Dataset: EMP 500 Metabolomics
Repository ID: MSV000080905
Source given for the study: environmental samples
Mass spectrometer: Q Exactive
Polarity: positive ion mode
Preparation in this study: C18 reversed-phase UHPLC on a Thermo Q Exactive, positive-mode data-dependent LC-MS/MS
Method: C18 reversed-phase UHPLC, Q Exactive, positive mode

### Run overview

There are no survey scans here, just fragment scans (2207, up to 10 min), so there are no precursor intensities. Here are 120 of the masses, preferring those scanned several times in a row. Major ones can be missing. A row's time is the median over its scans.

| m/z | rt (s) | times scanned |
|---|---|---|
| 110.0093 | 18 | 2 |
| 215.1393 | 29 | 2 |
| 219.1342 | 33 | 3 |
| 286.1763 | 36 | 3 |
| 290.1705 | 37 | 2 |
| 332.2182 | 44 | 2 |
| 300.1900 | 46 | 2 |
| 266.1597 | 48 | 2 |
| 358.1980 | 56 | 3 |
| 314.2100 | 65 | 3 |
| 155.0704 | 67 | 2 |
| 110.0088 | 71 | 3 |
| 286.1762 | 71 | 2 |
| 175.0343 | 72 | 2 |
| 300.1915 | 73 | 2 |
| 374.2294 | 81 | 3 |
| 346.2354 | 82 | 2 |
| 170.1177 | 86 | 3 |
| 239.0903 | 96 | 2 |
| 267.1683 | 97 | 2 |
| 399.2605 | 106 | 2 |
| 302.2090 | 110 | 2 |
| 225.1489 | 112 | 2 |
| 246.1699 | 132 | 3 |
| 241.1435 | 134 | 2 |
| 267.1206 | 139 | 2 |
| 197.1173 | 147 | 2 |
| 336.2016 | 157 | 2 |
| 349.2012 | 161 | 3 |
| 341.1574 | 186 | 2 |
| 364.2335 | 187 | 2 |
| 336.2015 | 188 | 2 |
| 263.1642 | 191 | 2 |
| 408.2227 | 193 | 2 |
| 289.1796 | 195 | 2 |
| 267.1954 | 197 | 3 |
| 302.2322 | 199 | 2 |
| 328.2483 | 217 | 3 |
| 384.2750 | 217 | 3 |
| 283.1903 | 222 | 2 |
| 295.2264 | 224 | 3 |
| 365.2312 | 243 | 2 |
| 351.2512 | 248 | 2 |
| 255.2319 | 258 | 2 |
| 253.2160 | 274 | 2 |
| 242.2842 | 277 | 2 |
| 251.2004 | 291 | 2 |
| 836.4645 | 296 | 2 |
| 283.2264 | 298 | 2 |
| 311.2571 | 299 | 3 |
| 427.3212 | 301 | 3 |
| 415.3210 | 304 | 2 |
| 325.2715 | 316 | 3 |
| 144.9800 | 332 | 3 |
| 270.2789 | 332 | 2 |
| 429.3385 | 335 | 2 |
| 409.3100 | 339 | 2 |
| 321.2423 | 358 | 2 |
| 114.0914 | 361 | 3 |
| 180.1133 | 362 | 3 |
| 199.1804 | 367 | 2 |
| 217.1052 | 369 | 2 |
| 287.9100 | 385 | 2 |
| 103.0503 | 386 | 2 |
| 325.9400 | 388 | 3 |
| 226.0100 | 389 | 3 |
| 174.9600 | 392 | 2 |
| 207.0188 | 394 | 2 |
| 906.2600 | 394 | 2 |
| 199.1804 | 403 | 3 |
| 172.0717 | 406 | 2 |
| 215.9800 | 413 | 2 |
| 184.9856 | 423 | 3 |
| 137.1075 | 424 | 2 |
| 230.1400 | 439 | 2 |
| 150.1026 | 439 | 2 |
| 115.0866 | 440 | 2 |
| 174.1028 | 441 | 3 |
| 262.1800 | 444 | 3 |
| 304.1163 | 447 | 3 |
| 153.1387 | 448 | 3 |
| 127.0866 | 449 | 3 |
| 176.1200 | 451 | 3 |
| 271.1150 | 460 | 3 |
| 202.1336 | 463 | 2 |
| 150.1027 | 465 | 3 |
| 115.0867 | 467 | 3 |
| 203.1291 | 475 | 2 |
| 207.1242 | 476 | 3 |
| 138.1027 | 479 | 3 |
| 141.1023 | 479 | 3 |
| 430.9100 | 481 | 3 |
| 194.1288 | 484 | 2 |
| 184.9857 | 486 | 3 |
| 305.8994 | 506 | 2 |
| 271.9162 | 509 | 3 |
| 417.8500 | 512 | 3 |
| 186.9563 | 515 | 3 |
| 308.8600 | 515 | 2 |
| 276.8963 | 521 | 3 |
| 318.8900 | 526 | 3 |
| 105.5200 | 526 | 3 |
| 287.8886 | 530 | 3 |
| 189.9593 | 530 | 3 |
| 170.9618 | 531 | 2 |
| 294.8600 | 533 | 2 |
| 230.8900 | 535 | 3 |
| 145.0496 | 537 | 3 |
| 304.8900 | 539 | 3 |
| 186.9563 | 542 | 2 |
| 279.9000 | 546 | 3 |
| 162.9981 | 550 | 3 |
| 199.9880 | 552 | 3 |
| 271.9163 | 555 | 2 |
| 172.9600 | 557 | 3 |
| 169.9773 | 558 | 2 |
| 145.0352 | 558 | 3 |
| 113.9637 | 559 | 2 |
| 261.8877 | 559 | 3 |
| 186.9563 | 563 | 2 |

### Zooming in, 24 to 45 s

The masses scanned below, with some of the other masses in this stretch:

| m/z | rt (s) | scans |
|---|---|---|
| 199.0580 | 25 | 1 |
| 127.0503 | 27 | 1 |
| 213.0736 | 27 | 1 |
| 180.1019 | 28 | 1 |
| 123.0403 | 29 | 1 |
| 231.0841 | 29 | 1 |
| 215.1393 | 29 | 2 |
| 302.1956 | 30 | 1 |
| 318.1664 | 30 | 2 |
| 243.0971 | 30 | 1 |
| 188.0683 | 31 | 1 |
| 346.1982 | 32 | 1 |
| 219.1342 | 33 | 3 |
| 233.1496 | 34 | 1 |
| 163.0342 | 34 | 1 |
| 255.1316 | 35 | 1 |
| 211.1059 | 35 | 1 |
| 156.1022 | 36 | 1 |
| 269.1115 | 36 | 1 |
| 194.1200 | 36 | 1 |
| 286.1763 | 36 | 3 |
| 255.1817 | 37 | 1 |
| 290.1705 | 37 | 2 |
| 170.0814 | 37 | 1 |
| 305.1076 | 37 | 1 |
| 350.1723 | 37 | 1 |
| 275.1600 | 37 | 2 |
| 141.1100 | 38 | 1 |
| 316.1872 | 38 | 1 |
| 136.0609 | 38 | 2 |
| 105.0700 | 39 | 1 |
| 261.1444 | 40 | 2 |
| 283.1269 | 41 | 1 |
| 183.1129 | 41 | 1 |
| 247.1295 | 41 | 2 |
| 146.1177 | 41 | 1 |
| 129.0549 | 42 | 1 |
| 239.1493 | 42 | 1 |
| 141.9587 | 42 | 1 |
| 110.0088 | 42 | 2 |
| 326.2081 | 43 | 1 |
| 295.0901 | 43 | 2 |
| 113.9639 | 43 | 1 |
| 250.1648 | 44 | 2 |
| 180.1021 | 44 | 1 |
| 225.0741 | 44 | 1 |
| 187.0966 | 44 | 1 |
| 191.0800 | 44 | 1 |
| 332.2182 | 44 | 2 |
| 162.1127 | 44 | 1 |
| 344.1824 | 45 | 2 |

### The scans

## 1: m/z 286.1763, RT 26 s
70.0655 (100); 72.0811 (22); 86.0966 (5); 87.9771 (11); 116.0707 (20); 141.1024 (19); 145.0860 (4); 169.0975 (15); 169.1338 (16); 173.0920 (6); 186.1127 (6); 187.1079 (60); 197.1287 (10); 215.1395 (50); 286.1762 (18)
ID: Likely formula C13H23N3O4 ([M+H]+, ion C13H24N3O4+).

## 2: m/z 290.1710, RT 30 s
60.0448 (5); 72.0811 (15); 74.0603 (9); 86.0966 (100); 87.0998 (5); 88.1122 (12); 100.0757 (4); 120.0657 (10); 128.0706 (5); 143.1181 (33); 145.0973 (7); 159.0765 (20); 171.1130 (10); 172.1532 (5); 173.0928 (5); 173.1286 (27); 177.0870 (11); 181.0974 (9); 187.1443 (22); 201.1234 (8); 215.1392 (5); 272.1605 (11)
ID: Likely formula C12H23N3O5 ([M+H]+, ion C12H24N3O5+).
Candidates for C12H23N3O5 [M+H]+, with the chance of each: Gly-Ile-Thr, CCC(C)C(NC(=O)CN)C(=O)NC(C(=O)O)C(C)O, p=23%; Gly-Leu-Thr, CC(C)CC(NC(=O)CN)C(=O)NC(C(=O)O)C(C)O, p=5%; none of these, p=72%

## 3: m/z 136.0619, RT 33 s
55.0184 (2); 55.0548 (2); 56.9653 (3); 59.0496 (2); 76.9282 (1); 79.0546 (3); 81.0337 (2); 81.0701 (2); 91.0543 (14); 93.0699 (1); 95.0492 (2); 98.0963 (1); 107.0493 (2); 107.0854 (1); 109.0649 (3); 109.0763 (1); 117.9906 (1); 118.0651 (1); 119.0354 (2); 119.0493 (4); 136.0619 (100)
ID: Tentative composition C5H6N5+.

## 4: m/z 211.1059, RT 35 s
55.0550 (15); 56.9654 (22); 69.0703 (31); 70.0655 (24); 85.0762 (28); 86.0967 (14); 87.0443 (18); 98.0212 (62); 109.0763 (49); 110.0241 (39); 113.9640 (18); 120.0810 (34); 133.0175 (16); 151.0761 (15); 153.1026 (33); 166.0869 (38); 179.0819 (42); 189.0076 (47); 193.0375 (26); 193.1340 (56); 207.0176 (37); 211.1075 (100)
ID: Low-mass fragments fit 87.0443 C4H7O2+, 85.0762 C4H9N2+, 70.0655 C4H8N+, 69.0703 C5H9+, 55.0550 C4H7+. Possible markers: 70.0655 (proline immonium).

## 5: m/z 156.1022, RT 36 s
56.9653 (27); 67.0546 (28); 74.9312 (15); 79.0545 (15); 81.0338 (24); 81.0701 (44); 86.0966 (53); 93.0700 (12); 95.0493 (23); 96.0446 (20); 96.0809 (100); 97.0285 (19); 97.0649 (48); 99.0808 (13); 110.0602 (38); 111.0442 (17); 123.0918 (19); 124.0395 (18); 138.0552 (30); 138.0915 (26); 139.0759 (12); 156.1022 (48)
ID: Likely formula C8H13NO2 ([M+H]+, ion C8H14NO2+).

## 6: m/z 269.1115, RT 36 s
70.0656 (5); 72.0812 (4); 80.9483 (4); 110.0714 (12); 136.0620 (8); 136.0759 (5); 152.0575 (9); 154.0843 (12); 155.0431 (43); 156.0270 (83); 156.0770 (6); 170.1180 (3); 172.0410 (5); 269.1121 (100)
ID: Tentative composition C10H18N2NaO5+.

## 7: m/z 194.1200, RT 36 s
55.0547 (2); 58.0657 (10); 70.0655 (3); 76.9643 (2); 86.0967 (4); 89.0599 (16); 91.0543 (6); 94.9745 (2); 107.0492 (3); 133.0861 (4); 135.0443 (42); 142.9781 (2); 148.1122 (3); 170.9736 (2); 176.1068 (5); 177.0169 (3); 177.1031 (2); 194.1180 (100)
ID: Likely formula C11H15NO2 ([M+H]+, ion C11H16NO2+).
Candidates for C11H15NO2 [M+H]+, with the chance of each: Butyl 4-aminobenzoate, CCCCOC(=O)c1ccc(N)cc1, p=20%; pentyl pyridine-4-carboxylate, CCCCCOC(=O)c1ccncc1, p=4%; none of these, p=76%

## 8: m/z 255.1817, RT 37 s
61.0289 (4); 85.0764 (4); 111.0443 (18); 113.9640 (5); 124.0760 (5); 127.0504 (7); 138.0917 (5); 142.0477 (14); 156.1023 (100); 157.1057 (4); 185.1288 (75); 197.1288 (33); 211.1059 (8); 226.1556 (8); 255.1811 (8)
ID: Tentative formulas, best first: C12H23N4O2+ 0.19.

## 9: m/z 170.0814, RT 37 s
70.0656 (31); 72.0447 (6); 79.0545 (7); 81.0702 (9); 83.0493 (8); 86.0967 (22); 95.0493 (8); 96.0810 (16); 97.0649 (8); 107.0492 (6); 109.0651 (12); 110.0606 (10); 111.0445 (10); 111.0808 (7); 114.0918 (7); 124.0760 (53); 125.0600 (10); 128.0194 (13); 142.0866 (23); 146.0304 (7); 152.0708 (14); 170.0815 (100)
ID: Likely formula C8H11NO3 ([M+H]+, ion C8H12NO3+).

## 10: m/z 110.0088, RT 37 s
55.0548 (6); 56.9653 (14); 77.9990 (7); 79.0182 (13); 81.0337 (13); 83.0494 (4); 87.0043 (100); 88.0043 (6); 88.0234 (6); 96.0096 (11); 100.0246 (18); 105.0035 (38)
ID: Likely magnesium adduct ion: MgC3H4NO2+.

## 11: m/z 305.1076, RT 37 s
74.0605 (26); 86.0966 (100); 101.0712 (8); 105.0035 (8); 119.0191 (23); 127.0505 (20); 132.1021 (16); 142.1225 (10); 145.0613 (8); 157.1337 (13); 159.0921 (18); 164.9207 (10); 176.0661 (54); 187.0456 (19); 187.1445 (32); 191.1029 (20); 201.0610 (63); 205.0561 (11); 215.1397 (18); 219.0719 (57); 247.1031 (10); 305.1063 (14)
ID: Tentative formulas, best first: C12H22N2O3PS+ 0.09. Neutral losses: C5H7NO3 to 176.0661. Low-mass fragments fit 101.0712 C4H9N2O+, 86.0966 C5H12N+, 74.0605 C3H8NO+. Possible markers: 86.0966 (leucine or isoleucine immonium).

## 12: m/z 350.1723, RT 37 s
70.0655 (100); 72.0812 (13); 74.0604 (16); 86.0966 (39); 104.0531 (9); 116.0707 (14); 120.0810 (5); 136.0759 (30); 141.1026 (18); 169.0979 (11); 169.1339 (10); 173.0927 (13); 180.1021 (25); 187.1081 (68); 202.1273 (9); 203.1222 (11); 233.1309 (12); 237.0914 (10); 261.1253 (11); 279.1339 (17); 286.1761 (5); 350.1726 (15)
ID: Low-mass fragments fit 116.0707 C5H10NO2+, 86.0966 C5H12N+, 74.0604 C3H8NO+, 72.0812 C4H10N+, 70.0655 C4H8N+. Possible markers: 86.0966 (leucine or isoleucine immonium), 70.0655 (proline immonium).

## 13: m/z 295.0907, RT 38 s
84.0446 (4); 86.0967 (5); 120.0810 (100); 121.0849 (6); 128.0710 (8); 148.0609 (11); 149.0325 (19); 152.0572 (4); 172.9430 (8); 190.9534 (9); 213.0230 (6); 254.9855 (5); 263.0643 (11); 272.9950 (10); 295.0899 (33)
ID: Tentative composition C13H15N2O6+. This scan alone may not settle the call.

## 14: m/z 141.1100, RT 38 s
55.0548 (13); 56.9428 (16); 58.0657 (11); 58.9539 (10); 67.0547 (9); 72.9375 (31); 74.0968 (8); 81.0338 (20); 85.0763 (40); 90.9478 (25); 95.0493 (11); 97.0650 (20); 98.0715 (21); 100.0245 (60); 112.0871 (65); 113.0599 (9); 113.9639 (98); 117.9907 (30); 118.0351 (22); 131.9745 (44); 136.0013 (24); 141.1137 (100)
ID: Low-mass fragments fit 74.0968 C4H12N+, 58.0657 C3H8N+.

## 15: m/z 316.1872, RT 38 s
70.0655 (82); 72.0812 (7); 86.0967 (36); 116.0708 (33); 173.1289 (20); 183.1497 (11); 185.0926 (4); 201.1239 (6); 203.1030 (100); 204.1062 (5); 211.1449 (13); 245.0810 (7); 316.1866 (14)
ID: Likely formula C14H25N3O5 ([M+H]+, ion C14H26N3O5+).

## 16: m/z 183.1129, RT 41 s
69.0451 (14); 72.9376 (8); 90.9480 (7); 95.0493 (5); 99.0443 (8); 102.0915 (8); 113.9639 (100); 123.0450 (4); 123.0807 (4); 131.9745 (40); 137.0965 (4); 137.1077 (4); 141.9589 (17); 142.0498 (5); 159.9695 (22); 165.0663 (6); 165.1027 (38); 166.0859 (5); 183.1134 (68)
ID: Tentative composition C9H15N2O2+. This scan alone may not settle the call. Some main peaks are unassigned, so the spectrum may be mixed.

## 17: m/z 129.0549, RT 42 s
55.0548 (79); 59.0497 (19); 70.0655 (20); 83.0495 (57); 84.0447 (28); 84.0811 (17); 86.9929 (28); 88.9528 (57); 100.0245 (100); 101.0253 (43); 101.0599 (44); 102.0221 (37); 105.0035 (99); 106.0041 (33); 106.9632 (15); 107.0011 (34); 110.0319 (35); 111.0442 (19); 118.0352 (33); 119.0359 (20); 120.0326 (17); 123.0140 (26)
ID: Neutral losses: H2O to 111.0442, CO to 101.0599, CH2O2 to 83.0495, C2H2O3 to 55.0548. Low-mass fragments fit 84.0447 C4H6NO+, 59.0497 C3H7O+, 55.0548 C4H7+. Possible markers: 84.0447 (glutamate or glutamine fragment).

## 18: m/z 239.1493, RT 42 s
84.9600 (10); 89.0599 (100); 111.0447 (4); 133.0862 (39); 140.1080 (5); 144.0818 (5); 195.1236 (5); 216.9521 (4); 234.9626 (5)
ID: Likely pentaethylene glycol, OCCOCCOCCOCCOCCO or a close isomer (C10H22O6, [M+H]+). Class: Organooxygen compounds.
Candidates for C10H22O6 [M+H]+, with the chance of each: pentaethylene glycol, OCCOCCOCCOCCOCCO, p=43%; none of these, p=57%

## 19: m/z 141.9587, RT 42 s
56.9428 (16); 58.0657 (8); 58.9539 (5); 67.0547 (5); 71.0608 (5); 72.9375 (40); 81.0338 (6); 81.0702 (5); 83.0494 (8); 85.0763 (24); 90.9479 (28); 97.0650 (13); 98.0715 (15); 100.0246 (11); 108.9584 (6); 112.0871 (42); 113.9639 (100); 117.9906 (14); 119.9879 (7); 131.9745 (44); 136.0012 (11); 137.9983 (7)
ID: Likely iron adduct ion: FeC3H4NO2+.

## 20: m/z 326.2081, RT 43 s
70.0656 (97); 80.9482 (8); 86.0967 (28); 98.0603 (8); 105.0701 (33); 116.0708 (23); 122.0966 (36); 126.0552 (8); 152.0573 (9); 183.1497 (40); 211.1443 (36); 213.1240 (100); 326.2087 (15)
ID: [M+H]+ of C16H27N3O4; a weak lead is Ile-Pro-Pro, CCC(C)C(N)C(=O)N1CCCC1C(=O)N1CCCC1C(=O)O or something close to it.

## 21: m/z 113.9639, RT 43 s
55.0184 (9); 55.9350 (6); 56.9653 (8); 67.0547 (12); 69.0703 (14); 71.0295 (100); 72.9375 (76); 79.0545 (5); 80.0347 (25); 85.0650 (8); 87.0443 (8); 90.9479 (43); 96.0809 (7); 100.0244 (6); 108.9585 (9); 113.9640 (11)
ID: Likely iron adduct ion: FeC2H4NO+. This scan alone may not settle the call.

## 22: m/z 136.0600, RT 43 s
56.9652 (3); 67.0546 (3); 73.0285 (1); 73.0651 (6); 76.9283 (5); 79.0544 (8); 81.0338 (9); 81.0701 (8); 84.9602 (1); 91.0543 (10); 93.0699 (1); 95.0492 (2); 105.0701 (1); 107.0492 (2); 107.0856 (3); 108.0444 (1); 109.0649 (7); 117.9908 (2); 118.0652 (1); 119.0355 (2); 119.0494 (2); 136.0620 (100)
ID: Tentative composition C4H10NO4+. Possibly formed in the source.

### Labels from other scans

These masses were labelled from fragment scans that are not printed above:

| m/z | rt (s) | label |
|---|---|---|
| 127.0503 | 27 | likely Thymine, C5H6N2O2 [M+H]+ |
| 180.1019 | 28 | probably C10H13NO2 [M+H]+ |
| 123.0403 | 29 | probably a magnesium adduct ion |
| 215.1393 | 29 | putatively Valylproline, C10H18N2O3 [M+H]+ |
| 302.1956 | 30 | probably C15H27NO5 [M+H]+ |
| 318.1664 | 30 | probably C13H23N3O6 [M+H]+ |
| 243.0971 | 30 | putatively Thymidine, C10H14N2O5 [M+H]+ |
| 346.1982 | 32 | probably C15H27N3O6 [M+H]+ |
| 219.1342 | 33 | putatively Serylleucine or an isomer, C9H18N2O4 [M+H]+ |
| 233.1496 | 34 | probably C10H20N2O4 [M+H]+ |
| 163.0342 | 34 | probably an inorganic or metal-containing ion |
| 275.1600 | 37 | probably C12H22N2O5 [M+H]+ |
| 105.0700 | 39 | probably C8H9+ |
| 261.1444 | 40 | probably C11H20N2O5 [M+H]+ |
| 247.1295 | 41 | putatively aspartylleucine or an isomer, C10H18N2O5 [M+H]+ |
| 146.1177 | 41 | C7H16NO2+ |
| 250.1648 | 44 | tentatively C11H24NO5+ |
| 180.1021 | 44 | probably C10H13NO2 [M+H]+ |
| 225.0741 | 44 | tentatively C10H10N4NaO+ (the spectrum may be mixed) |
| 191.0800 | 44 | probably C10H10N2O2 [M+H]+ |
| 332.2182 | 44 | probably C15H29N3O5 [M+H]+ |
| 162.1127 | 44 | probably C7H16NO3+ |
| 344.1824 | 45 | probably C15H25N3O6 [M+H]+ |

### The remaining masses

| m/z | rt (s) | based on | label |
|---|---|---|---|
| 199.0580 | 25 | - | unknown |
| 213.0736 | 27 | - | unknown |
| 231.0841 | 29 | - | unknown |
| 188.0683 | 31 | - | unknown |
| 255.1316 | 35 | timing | probably [M+Na]+ of the molecule that gives 233.1496 (C10H20N2O4) |
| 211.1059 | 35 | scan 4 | unknown |
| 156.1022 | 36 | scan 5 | probably C8H13NO2 [M+H]+ |
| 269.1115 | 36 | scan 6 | tentatively C10H18N2NaO5+ |
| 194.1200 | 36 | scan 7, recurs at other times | probably C11H15NO2 [M+H]+ (perhaps background, or a peak's tail) |
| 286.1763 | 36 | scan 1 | probably C13H23N3O4 [M+H]+ |
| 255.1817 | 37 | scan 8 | unknown |
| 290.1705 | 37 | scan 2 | probably C12H23N3O5 [M+H]+ |
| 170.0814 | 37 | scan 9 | probably C8H11NO3 [M+H]+ |
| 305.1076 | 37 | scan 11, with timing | probably [M+2Na-H]+ of the molecule that gives 261.1444 (C11H20N2O5) |
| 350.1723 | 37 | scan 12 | unknown |
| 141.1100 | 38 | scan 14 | unknown |
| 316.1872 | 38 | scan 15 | probably C14H25N3O5 [M+H]+ |
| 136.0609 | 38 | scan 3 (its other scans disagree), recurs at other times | tentatively C5H6N5+ (perhaps background, or a peak's tail) |
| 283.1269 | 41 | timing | probably [M+Na]+ of the molecule that gives 261.1444 (C11H20N2O5) |
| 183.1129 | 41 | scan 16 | tentatively C9H15N2O2+ (the spectrum may be mixed) |
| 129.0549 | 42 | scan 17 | unknown |
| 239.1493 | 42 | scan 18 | likely pentaethylene glycol or an isomer, C10H22O6 [M+H]+, usually a lab contaminant |
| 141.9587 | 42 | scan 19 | probably an iron adduct ion |
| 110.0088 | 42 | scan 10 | probably a magnesium adduct ion |
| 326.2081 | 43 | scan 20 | tentatively Ile-Pro-Pro or an isomer, C16H27N3O4 [M+H]+ |
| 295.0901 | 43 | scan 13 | tentatively C13H15N2O6+ |
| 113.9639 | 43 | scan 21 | probably an iron adduct ion |
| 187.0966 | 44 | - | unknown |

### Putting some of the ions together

- At 34 s, 2 masses probably come from one molecule, C10H20N2O4: 233.1496 [M+H]+ and 255.1316 [M+Na]+.
- At 40 s, 3 masses probably come from one molecule, C11H20N2O5: 261.1444 [M+H]+, 283.1269 [M+Na]+ and 305.1076 [M+2Na-H]+.